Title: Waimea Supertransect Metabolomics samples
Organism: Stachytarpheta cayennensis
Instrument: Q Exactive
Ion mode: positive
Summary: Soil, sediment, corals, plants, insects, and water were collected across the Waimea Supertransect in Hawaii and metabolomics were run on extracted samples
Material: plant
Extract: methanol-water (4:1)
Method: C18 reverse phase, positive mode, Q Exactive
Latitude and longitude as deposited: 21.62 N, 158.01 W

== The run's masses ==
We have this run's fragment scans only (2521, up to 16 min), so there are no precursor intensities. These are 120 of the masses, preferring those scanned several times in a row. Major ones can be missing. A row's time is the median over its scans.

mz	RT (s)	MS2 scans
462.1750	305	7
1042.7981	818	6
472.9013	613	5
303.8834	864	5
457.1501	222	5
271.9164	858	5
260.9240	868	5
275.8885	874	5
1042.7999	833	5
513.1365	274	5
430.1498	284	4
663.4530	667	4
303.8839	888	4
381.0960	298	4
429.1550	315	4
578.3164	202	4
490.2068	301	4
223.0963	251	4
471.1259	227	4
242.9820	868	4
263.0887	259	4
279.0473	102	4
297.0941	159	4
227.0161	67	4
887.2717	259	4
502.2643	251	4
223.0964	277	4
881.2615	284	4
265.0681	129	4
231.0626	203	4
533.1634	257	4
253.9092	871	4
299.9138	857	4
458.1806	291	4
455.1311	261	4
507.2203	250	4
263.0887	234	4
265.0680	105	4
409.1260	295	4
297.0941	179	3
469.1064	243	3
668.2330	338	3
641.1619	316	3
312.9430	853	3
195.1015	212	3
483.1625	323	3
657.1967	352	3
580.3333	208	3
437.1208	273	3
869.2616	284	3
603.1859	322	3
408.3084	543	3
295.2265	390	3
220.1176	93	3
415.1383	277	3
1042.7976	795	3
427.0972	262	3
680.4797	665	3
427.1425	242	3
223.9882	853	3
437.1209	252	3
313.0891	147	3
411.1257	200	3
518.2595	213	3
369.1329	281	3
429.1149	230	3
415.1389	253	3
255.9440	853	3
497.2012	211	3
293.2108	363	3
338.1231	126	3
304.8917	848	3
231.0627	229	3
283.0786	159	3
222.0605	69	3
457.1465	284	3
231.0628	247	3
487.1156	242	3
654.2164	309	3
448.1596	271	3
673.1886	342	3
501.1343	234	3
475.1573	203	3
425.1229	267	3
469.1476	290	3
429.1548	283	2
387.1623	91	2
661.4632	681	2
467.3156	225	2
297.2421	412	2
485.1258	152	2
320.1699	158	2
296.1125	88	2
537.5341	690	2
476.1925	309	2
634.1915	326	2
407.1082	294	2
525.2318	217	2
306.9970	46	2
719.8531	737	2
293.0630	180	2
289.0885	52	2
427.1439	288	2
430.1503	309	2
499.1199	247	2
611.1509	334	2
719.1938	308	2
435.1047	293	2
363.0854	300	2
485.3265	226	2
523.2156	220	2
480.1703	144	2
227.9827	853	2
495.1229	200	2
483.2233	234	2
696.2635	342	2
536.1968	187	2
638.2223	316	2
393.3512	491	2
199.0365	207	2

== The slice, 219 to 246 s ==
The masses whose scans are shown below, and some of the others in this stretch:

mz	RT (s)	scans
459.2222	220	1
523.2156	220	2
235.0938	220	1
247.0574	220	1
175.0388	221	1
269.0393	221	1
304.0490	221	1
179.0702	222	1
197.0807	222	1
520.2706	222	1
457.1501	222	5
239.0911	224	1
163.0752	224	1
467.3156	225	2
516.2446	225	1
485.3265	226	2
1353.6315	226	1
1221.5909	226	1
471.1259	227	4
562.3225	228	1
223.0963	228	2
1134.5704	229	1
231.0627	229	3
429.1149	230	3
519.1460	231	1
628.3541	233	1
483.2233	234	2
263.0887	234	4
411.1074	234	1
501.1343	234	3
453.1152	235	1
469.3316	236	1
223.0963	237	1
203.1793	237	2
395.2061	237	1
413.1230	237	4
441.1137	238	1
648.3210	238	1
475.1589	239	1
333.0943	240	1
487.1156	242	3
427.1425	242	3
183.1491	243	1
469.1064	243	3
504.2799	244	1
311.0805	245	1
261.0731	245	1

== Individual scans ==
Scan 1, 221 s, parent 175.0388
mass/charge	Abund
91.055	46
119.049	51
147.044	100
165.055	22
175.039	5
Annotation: Composition C10H7O3+; not identified further.
Peak formulas, by exact mass: 91.055 C7H7+ (loss of C3O3) | 119.049 C8H7O+ (loss of C2O2) | 147.044 C9H7O2+ (loss of CO) | 175.039 precursor

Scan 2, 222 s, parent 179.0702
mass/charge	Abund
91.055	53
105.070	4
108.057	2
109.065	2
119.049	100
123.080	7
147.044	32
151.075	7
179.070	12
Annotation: Composition C10H11O3+; not identified further.
Peak formulas, by exact mass: 91.055 C7H7+ (loss of C3H4O3) | 119.049 C8H7O+ (loss of C2H4O2) | 123.080 C8H11O+ (loss of C2O2) | 147.044 C9H7O2+ (loss of CH4O) | 151.075 C9H11O2+ (loss of CO) | 179.070 precursor

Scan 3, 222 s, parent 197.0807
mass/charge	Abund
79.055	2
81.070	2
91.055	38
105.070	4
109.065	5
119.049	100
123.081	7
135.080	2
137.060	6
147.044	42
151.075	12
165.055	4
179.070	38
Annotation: Ion C10H13O4+, likely [M+H]+ of C10H12O4; structure open.
Peak formulas, by exact mass: 91.055 C7H7+ | 109.065 C7H9O+ (loss of C3H4O3) | 119.049 C8H7O+ (loss of C2H6O3) | 123.081 C8H11O+ (loss of C2H2O3) | 137.060 C8H9O2+ (loss of C2H4O2) | 147.044 C9H7O2+ | 151.075 C9H11O2+ (loss of CH2O2) | 179.070 C10H11O3+ (loss of H2O)

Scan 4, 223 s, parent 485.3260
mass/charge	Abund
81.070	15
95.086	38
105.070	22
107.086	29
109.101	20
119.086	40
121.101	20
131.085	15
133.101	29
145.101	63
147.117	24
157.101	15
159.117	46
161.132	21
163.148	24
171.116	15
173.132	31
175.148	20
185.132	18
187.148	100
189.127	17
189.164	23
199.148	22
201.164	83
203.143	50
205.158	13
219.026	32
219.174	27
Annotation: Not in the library, but it fragments like ilexgeninA (CC1CCC2(C(=O)O)CCC3(C)C(=CCC4C5(C)CCC(O)C(C)(C(=O)O)C5CCC43C)C2C1(C)O) offset by -18.0106 = -H2O. That gives C30H45O5+. The formula is firmer than the structure.
Peak formulas, by exact mass: 81.070 C6H9+ | 95.086 C7H11+ | 105.070 C8H9+ | 107.086 C8H11+ | 109.101 C8H13+ | 119.086 C9H11+ | 121.101 C9H13+ | 131.085 C10H11+ | 133.101 C10H13+ | 145.101 C11H13+ | 147.117 C11H15+ | 157.101 C12H13+ | 159.117 C12H15+ | 161.132 C12H17+ | 163.148 C12H19+ | 171.116 C13H15+ | 173.132 C13H17+ | 175.148 C13H19+ | 185.132 C14H17+ | 187.148 C14H19+ | 189.164 C14H21+ | 199.148 C15H19+ | 201.164 C15H21+ | 203.143 C14H19O+ | 219.174 C15H23O+

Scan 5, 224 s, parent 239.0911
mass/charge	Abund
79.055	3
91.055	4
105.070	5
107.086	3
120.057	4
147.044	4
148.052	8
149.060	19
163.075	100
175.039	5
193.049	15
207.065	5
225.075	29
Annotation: Composition C12H15O5+; not identified further.
Peak formulas, by exact mass: 105.070 C8H9+ | 147.044 C9H7O2+ (loss of C3H8O3) | 149.060 C9H9O2+ (loss of C3H6O3) | 163.075 C10H11O2+ (loss of C2H4O3) | 175.039 C10H7O3+ | 193.049 C10H9O4+ (loss of C2H6O) | 207.065 C11H11O4+ (loss of CH4O) | 225.075 C11H13O5+ (loss of CH2)

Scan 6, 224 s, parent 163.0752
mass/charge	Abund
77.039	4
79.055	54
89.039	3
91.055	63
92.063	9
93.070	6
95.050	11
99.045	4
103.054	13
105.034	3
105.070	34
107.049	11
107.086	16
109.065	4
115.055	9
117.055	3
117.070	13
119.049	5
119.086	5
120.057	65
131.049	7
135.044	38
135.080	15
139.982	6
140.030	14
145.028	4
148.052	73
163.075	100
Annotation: Composition C10H11O2+; not identified further.
Peak formulas, by exact mass: 77.039 C6H5+ (loss of C4H6O2) | 79.055 C6H7+ (loss of C4H4O2) | 89.039 C7H5+ (loss of C3H6O2) | 91.055 C7H7+ (loss of C3H4O2) | 92.063 C7H8+• | 93.070 C7H9+ (loss of C3H2O2) | 95.050 C6H7O+ (loss of C4H4O) | 99.045 C5H7O2+ (loss of C5H4) | 103.054 C8H7+ (loss of C2H4O2) | 105.034 C7H5O+ (loss of C3H6O) | 105.070 C8H9+ (loss of C2H2O2) | 107.049 C7H7O+ (loss of C3H4O) | 107.086 C8H11+ (loss of C2O2) | 109.065 C7H9O+ (loss of C3H2O) | 115.055 C9H7+ (loss of CH4O2) | 117.070 C9H9+ (loss of CH2O2) | 119.049 C8H7O+ (loss of C2H4O) | 119.086 C9H11+ (loss of CO2) | 120.057 C8H8O+• | 131.049 C9H7O+ (loss of CH4O) | 135.044 C8H7O2+ (loss of C2H4) | 135.080 C9H11O+ (loss of CO) | 148.052 C9H8O2+• | 163.075 precursor

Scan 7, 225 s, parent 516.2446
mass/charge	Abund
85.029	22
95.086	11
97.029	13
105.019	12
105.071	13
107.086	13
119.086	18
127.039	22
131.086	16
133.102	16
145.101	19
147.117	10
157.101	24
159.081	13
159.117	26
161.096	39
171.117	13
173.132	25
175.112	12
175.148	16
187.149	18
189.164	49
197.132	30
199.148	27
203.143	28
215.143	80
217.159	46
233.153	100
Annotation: Ion C24H38NO11+, likely [M+NH4]+ of C24H34O11; structure open.
Peak formulas, by exact mass: 85.029 C4H5O2+ | 95.086 C7H11+ | 97.029 C5H5O2+ | 105.019 C3H5O4+ | 105.071 C8H9+ | 107.086 C8H11+ | 119.086 C9H11+ | 127.039 C6H7O3+ | 131.086 C10H11+ | 133.102 C10H13+ | 145.101 C11H13+ | 147.117 C11H15+ | 157.101 C12H13+ | 159.081 C11H11O+ | 159.117 C12H15+ | 161.096 C11H13O+ | 171.117 C13H15+ | 173.132 C13H17+ | 175.112 C12H15O+ | 175.148 C13H19+ | 187.149 C14H19+ | 189.164 C14H21+ | 197.132 C15H17+ | 199.148 C15H19+ | 203.143 C14H19O+ | 215.143 C15H19O+ | 217.159 C15H21O+ | 233.153 C15H21O2+

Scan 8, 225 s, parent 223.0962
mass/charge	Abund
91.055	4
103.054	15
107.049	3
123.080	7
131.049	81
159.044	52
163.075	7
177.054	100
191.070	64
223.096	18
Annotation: Ion C12H15O4+, likely [M+H]+ of C12H14O4; structure open.
Ranked candidates for C12H14O4 [M+H]+: dimethyl 2-benzylpropanedioate, COC(=O)C(Cc1ccccc1)C(=O)OC 6% | dimethyl 3,3a,6,6a-tetrahydropentalene-1,4-dicarboxylate, COC(=O)C1=CCC2C(C(=O)OC)=CCC12 4% | none of these 90%
Peak formulas, by exact mass: 91.055 C7H7+ | 103.054 C8H7+ | 123.080 C8H11O+ | 131.049 C9H7O+ (loss of C3H8O3) | 159.044 C10H7O2+ | 163.075 C10H11O2+ (loss of C2H4O2) | 177.054 C10H9O3+ (loss of C2H6O) | 191.070 C11H11O3+ (loss of CH4O) | 223.096 precursor

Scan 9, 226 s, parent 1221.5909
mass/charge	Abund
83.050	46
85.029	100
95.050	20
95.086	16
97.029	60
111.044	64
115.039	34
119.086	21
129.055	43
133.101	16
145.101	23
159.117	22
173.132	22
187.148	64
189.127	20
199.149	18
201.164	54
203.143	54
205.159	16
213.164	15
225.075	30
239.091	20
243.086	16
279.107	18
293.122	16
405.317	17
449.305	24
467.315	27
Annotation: Composition C58H93O27+; not identified further. Class: Prenol lipids.
Peak formulas, by exact mass: 83.050 C5H7O+ | 85.029 C4H5O2+ | 95.050 C6H7O+ | 95.086 C7H11+ | 97.029 C5H5O2+ | 111.044 C6H7O2+ | 115.039 C5H7O3+ | 119.086 C9H11+ | 129.055 C6H9O3+ | 133.101 C10H13+ | 145.101 C11H13+ | 159.117 C12H15+ | 173.132 C13H17+ | 187.148 C14H19+ | 189.127 C13H17O+ | 199.149 C15H19+ | 201.164 C15H21+ | 203.143 C14H19O+ | 205.159 C14H21O+ | 213.164 C16H21+ | 239.091 C12H15O5+ | 243.086 C11H15O6+ | 449.305 C30H41O3+ | 467.315 C30H43O4+

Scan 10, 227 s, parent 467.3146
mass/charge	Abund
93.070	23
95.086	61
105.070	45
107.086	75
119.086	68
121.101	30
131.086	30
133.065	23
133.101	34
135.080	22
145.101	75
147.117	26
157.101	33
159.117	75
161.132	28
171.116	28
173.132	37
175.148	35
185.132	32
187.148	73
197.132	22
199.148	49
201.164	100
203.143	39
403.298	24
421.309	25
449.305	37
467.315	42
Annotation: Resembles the [M+H-H2O]+ spectrum of Asiatic Acid (CC1CCC2(C(=O)O)CCC3(C)C(=CCC4C5(C)CC(O)C(O)C(C)(CO)C5CCC43C)C2C1C, m/z 471.3469); the precursor differs by -H4. That gives C30H43O4+. Treat the relationship as a lead only.
Peak formulas, by exact mass: 93.070 C7H9+ | 95.086 C7H11+ | 105.070 C8H9+ | 107.086 C8H11+ | 119.086 C9H11+ | 121.101 C9H13+ | 131.086 C10H11+ | 133.101 C10H13+ | 145.101 C11H13+ | 147.117 C11H15+ | 157.101 C12H13+ | 159.117 C12H15+ | 161.132 C12H17+ | 171.116 C13H15+ | 173.132 C13H17+ | 175.148 C13H19+ | 185.132 C14H17+ | 187.148 C14H19+ | 197.132 C15H17+ | 199.148 C15H19+ | 201.164 C15H21+ | 449.305 C30H41O3+ (loss of H2O) | 467.315 precursor

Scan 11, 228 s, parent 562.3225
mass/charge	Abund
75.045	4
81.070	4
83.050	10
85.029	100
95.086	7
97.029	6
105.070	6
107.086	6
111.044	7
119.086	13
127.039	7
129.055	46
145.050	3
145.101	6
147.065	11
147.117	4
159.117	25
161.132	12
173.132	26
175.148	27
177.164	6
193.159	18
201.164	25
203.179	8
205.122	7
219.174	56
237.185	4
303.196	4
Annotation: Ion C27H48NO11+, likely [M+NH4]+ of C27H44O11; structure open.
Peak formulas, by exact mass: 75.045 C3H7O2+ | 83.050 C5H7O+ | 85.029 C4H5O2+ | 95.086 C7H11+ | 97.029 C5H5O2+ | 105.070 C8H9+ | 107.086 C8H11+ | 111.044 C6H7O2+ | 119.086 C9H11+ | 127.039 C6H7O3+ | 129.055 C6H9O3+ | 145.101 C11H13+ | 147.065 C6H11O4+ | 159.117 C12H15+ | 161.132 C12H17+ | 173.132 C13H17+ | 175.148 C13H19+ | 177.164 C13H21+ | 193.159 C13H21O+ | 201.164 C15H21+ | 203.179 C15H23+ | 205.122 C13H17O2+ | 219.174 C15H23O+

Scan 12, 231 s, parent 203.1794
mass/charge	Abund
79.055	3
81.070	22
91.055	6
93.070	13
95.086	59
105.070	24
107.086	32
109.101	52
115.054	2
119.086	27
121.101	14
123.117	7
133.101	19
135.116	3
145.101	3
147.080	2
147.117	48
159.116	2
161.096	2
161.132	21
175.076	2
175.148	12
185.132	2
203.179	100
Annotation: Composition C15H23+; not identified further.
Peak formulas, by exact mass: 79.055 C6H7+ | 81.070 C6H9+ | 91.055 C7H7+ | 93.070 C7H9+ | 95.086 C7H11+ | 105.070 C8H9+ (loss of C7H14) | 107.086 C8H11+ (loss of C7H12) | 109.101 C8H13+ (loss of C7H10) | 119.086 C9H11+ (loss of C6H12) | 121.101 C9H13+ (loss of C6H10) | 123.117 C9H15+ (loss of C6H8) | 133.101 C10H13+ (loss of C5H10) | 135.116 C10H15+ (loss of C5H8) | 145.101 C11H13+ (loss of C4H10) | 147.117 C11H15+ (loss of C4H8) | 161.132 C12H17+ (loss of C3H6) | 175.148 C13H19+ (loss of C2H4) | 203.179 precursor

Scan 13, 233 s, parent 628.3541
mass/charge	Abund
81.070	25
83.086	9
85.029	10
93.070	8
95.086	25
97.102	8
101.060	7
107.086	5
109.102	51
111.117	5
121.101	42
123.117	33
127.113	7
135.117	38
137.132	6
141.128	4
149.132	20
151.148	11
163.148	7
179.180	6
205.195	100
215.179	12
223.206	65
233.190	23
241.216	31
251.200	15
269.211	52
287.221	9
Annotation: Ion C28H54NO14+, likely [M+NH4]+ of C28H50O14; structure open.
Ranked candidates for C28H50O14 [M+NH4]+: O=C(CCCCCCCCCCCCCCC(=O)OC1OC(CO)C(O)C(O)C1O)OC1OC(CO)C(O)C(O)C1O (in silico) 9% | O=C(O)CCCCCCCCCCCCCCC(=O)OC1OC(CO)C(O)C(O)C1OC1OC(CO)C(O)C(O)C1O (in silico) 3% | none of these 88%
Peak formulas, by exact mass: 81.070 C6H9+ | 83.086 C6H11+ | 85.029 C4H5O2+ | 93.070 C7H9+ | 95.086 C7H11+ | 97.102 C7H13+ | 101.060 C5H9O2+ | 107.086 C8H11+ | 109.102 C8H13+ | 111.117 C8H15+ | 121.101 C9H13+ | 123.117 C9H15+ | 127.113 C8H15O+ | 135.117 C10H15+ | 137.132 C10H17+ | 141.128 C9H17O+ | 149.132 C11H17+ | 151.148 C11H19+ | 163.148 C12H19+ | 179.180 C13H23+ | 205.195 C15H25+ | 215.179 C16H23+ | 223.206 C15H27O+ | 233.190 C16H25O+ | 241.216 C15H29O2+ | 251.200 C16H27O2+ | 269.211 C16H29O3+ | 287.221 C16H31O4+

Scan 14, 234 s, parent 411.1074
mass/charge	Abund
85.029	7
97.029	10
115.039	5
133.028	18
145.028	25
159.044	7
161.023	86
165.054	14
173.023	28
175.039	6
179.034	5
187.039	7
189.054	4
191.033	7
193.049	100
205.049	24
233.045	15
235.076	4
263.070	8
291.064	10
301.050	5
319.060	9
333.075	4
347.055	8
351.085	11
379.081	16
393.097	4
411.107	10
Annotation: Composition C22H19O8+; not identified further.
Peak formulas, by exact mass: 85.029 C4H5O2+ | 97.029 C5H5O2+ | 115.039 C5H7O3+ | 133.028 C8H5O2+ | 145.028 C9H5O2+ | 159.044 C10H7O2+ | 161.023 C9H5O3+ | 165.054 C9H9O3+ | 175.039 C10H7O3+ | 179.034 C9H7O4+ | 187.039 C11H7O3+ | 189.054 C11H9O3+ | 193.049 C10H9O4+ | 205.049 C11H9O4+ | 233.045 C12H9O5+ | 235.076 C16H11O2+ | 319.060 C19H11O5+ (loss of C3H8O3) | 347.055 C20H11O6+ | 379.081 C21H15O7+ (loss of CH4O) | 411.107 precursor

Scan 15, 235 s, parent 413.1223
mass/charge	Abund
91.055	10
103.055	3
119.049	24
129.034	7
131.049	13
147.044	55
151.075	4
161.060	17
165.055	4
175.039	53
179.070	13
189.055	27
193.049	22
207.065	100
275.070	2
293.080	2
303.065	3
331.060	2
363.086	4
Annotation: Composition C22H21O8+; not identified further.
Peak formulas, by exact mass: 91.055 C7H7+ | 119.049 C8H7O+ | 129.034 C9H5O+ | 131.049 C9H7O+ | 147.044 C9H7O2+ | 161.060 C10H9O2+ | 175.039 C10H7O3+ | 179.070 C10H11O3+ | 189.055 C11H9O3+ | 193.049 C10H9O4+ | 207.065 C11H11O4+

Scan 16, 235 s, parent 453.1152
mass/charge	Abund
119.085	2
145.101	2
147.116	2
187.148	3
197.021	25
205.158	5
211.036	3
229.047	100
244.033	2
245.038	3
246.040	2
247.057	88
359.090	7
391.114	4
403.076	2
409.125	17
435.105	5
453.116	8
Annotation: Ion C22H22NaO9+, likely [M+Na]+ of C22H22O9; structure open.
Peak formulas, by exact mass: 197.021 C10H6NaO3+ | 229.047 C11H10NaO4+ | 247.057 C11H12NaO5+ | 359.090 C20H16NaO5+ (loss of C2H6O4) | 409.125 C21H22NaO7+ (loss of CO2) | 435.105 C22H20NaO8+ (loss of H2O) | 453.116 precursor

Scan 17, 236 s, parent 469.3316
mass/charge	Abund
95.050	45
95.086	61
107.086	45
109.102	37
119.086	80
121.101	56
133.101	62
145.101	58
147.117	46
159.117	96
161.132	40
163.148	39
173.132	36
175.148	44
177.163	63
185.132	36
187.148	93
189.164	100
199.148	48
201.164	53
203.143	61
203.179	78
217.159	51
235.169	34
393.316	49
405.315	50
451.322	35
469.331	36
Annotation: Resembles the [M+H-H2O]+ spectrum of Asiatic Acid (CC1CCC2(C(=O)O)CCC3(C)C(=CCC4C5(C)CC(O)C(O)C(C)(CO)C5CCC43C)C2C1C, m/z 471.3469); the precursor differs by -H2. Ion formula C30H45O4+. The formula is firmer than the structure.
Peak formulas, by exact mass: 95.086 C7H11+ | 107.086 C8H11+ | 109.102 C8H13+ | 119.086 C9H11+ | 121.101 C9H13+ | 133.101 C10H13+ | 145.101 C11H13+ | 147.117 C11H15+ | 159.117 C12H15+ | 161.132 C12H17+ | 163.148 C12H19+ | 173.132 C13H17+ | 175.148 C13H19+ | 177.163 C13H21+ | 185.132 C14H17+ | 187.148 C14H19+ | 189.164 C14H21+ | 199.148 C15H19+ | 201.164 C15H21+ | 203.143 C14H19O+ | 203.179 C15H23+ | 217.159 C15H21O+ | 405.315 C29H41O+ (loss of CH2O2 + H2O) | 451.322 C30H43O3+ (loss of H2O) | 469.331 precursor

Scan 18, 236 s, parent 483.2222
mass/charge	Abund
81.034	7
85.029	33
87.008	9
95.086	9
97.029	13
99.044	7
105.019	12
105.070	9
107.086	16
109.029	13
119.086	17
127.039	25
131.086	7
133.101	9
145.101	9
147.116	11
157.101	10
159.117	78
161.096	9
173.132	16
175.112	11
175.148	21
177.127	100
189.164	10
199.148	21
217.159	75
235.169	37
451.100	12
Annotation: Composition C24H35O10+; not identified further.
Peak formulas, by exact mass: 81.034 C5H5O+ | 85.029 C4H5O2+ | 87.008 C3H3O3+ | 95.086 C7H11+ | 97.029 C5H5O2+ | 99.044 C5H7O2+ | 105.019 C3H5O4+ | 105.070 C8H9+ | 107.086 C8H11+ | 109.029 C6H5O2+ | 119.086 C9H11+ | 127.039 C6H7O3+ | 131.086 C10H11+ | 133.101 C10H13+ | 145.101 C11H13+ | 147.116 C11H15+ | 157.101 C12H13+ | 159.117 C12H15+ | 161.096 C11H13O+ | 173.132 C13H17+ | 175.112 C12H15O+ | 175.148 C13H19+ | 177.127 C12H17O+ | 189.164 C14H21+ | 199.148 C15H19+ | 217.159 C15H21O+ | 235.169 C15H23O2+

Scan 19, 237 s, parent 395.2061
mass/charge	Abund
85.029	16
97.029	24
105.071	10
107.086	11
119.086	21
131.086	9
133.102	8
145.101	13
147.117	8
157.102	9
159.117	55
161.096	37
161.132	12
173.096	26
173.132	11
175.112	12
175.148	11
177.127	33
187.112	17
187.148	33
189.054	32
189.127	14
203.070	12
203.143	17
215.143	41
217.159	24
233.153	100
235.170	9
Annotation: Composition C21H31O7+; not identified further.
Peak formulas, by exact mass: 85.029 C4H5O2+ | 97.029 C5H5O2+ | 105.071 C8H9+ | 107.086 C8H11+ | 119.086 C9H11+ | 131.086 C10H11+ | 133.102 C10H13+ | 145.101 C11H13+ | 147.117 C11H15+ | 157.102 C12H13+ | 159.117 C12H15+ | 161.096 C11H13O+ | 161.132 C12H17+ | 173.096 C12H13O+ | 173.132 C13H17+ | 175.112 C12H15O+ | 175.148 C13H19+ | 177.127 C12H17O+ | 187.112 C13H15O+ | 187.148 C14H19+ | 189.054 C11H9O3+ | 189.127 C13H17O+ | 203.143 C14H19O+ | 215.143 C15H19O+ | 217.159 C15H21O+ | 233.153 C15H21O2+ | 235.170 C15H23O2+

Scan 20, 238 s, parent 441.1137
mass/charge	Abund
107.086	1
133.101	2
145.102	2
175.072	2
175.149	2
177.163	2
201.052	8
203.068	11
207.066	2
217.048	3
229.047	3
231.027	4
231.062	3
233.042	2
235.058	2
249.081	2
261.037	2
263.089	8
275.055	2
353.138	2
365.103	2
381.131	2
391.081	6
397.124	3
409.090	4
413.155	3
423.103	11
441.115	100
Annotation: Ion C21H22NaO9+, likely [M+Na]+ of C21H22O9; structure open. A better scan would help confirm this.
Peak formulas, by exact mass: 107.086 C8H11+ | 133.101 C10H13+ | 145.102 C11H13+ | 175.149 C13H19+ | 201.052 C10H10NaO3+ | 203.068 C10H12NaO3+ | 207.066 C11H11O4+ | 217.048 C10H10NaO4+ | 229.047 C11H10NaO4+ | 231.027 C10H8NaO5+ | 233.042 C10H10NaO5+ | 235.058 C10H12NaO5+ | 261.037 C11H10NaO6+ | 263.089 C12H16NaO5+ | 275.055 C14H11O6+ | 365.103 C21H17O6+ | 409.090 C20H18NaO8+ (loss of CH4O) | 441.115 precursor

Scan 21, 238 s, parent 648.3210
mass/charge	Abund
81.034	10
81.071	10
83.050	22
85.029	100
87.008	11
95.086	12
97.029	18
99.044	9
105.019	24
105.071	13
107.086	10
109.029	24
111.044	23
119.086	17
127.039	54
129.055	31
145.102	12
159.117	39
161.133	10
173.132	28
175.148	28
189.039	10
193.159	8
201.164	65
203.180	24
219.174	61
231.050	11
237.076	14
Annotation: Ion formula probably C30H50NO14+. This ion alone may not settle the call.
Peak formulas, by exact mass: 81.034 C5H5O+ | 81.071 C6H9+ | 83.050 C5H7O+ | 85.029 C4H5O2+ | 87.008 C3H3O3+ | 95.086 C7H11+ | 97.029 C5H5O2+ | 99.044 C5H7O2+ | 105.019 C3H5O4+ | 105.071 C8H9+ | 107.086 C8H11+ | 109.029 C6H5O2+ | 111.044 C6H7O2+ | 119.086 C9H11+ | 127.039 C6H7O3+ | 129.055 C6H9O3+ | 145.102 C11H13+ | 159.117 C12H15+ | 161.133 C12H17+ | 173.132 C13H17+ | 175.148 C13H19+ | 189.039 C7H9O6+ | 193.159 C13H21O+ | 201.164 C15H21+ | 203.180 C15H23+ | 219.174 C15H23O+ | 231.050 C9H11O7+ | 237.076 C12H13O5+

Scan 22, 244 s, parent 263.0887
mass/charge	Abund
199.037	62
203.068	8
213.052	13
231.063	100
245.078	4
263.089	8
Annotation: Losses from the precursor: CH4O to 231.063. Candidate ion formulas, none certain: C12H16NaO5+, score 0.22; C9H20KO6+, score 0.16. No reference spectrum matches.

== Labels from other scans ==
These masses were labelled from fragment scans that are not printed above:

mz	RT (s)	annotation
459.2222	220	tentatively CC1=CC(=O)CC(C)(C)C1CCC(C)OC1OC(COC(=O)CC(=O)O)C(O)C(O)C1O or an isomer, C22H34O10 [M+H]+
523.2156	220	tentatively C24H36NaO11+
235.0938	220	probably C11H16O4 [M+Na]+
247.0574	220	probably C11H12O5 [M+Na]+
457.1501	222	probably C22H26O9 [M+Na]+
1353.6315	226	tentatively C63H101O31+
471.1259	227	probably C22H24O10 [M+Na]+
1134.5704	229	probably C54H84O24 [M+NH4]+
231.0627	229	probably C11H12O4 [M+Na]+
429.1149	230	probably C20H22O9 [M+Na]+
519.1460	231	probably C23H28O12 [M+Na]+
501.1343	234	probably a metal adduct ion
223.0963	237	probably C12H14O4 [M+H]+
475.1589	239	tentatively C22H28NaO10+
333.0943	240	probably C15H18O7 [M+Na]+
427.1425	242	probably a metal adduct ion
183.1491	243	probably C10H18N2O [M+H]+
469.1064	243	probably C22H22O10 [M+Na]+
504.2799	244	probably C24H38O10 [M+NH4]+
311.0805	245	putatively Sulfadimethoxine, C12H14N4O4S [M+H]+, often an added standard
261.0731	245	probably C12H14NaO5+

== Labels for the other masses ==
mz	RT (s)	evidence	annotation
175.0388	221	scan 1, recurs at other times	C10H7O3+ (perhaps background, or a peak's tail)
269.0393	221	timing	probably [M+2Na-H]+ of the molecule that gives 247.0574 (C11H12O5)
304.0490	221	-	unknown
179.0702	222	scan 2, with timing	probably [M+H-H2O]+ of the molecule that gives 197.0807 (C10H12O4)
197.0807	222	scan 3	probably C10H12O4 [M+H]+
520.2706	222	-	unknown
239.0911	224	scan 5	C12H15O5+
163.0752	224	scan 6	C10H11O2+
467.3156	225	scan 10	C30H43O4+
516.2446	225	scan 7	probably C24H34O11 [M+NH4]+
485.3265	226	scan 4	C30H45O5+
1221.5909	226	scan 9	C58H93O27+
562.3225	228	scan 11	probably C27H44O11 [M+NH4]+
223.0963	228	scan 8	probably C12H14O4 [M+H]+
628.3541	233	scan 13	probably C28H50O14 [M+NH4]+
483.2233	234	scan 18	C24H35O10+
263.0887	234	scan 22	unknown
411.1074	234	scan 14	C22H19O8+
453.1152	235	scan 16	probably C22H22O9 [M+Na]+
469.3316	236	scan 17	C30H45O4+
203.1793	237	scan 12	C15H23+
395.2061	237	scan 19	C21H31O7+
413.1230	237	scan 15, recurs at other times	C22H21O8+ (perhaps background, or a peak's tail)
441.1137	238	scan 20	probably C21H22O9 [M+Na]+
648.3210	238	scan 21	tentatively C30H50NO14+
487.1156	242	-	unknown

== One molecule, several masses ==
- At 220 s, 2 masses probably come from one molecule, C11H12O5: 247.0574 [M+Na]+ and 269.0393 [M+2Na-H]+.
- At 222 s, 2 masses probably come from one molecule, C10H12O4: 197.0807 [M+H]+ and 179.0702 [M+H-H2O]+.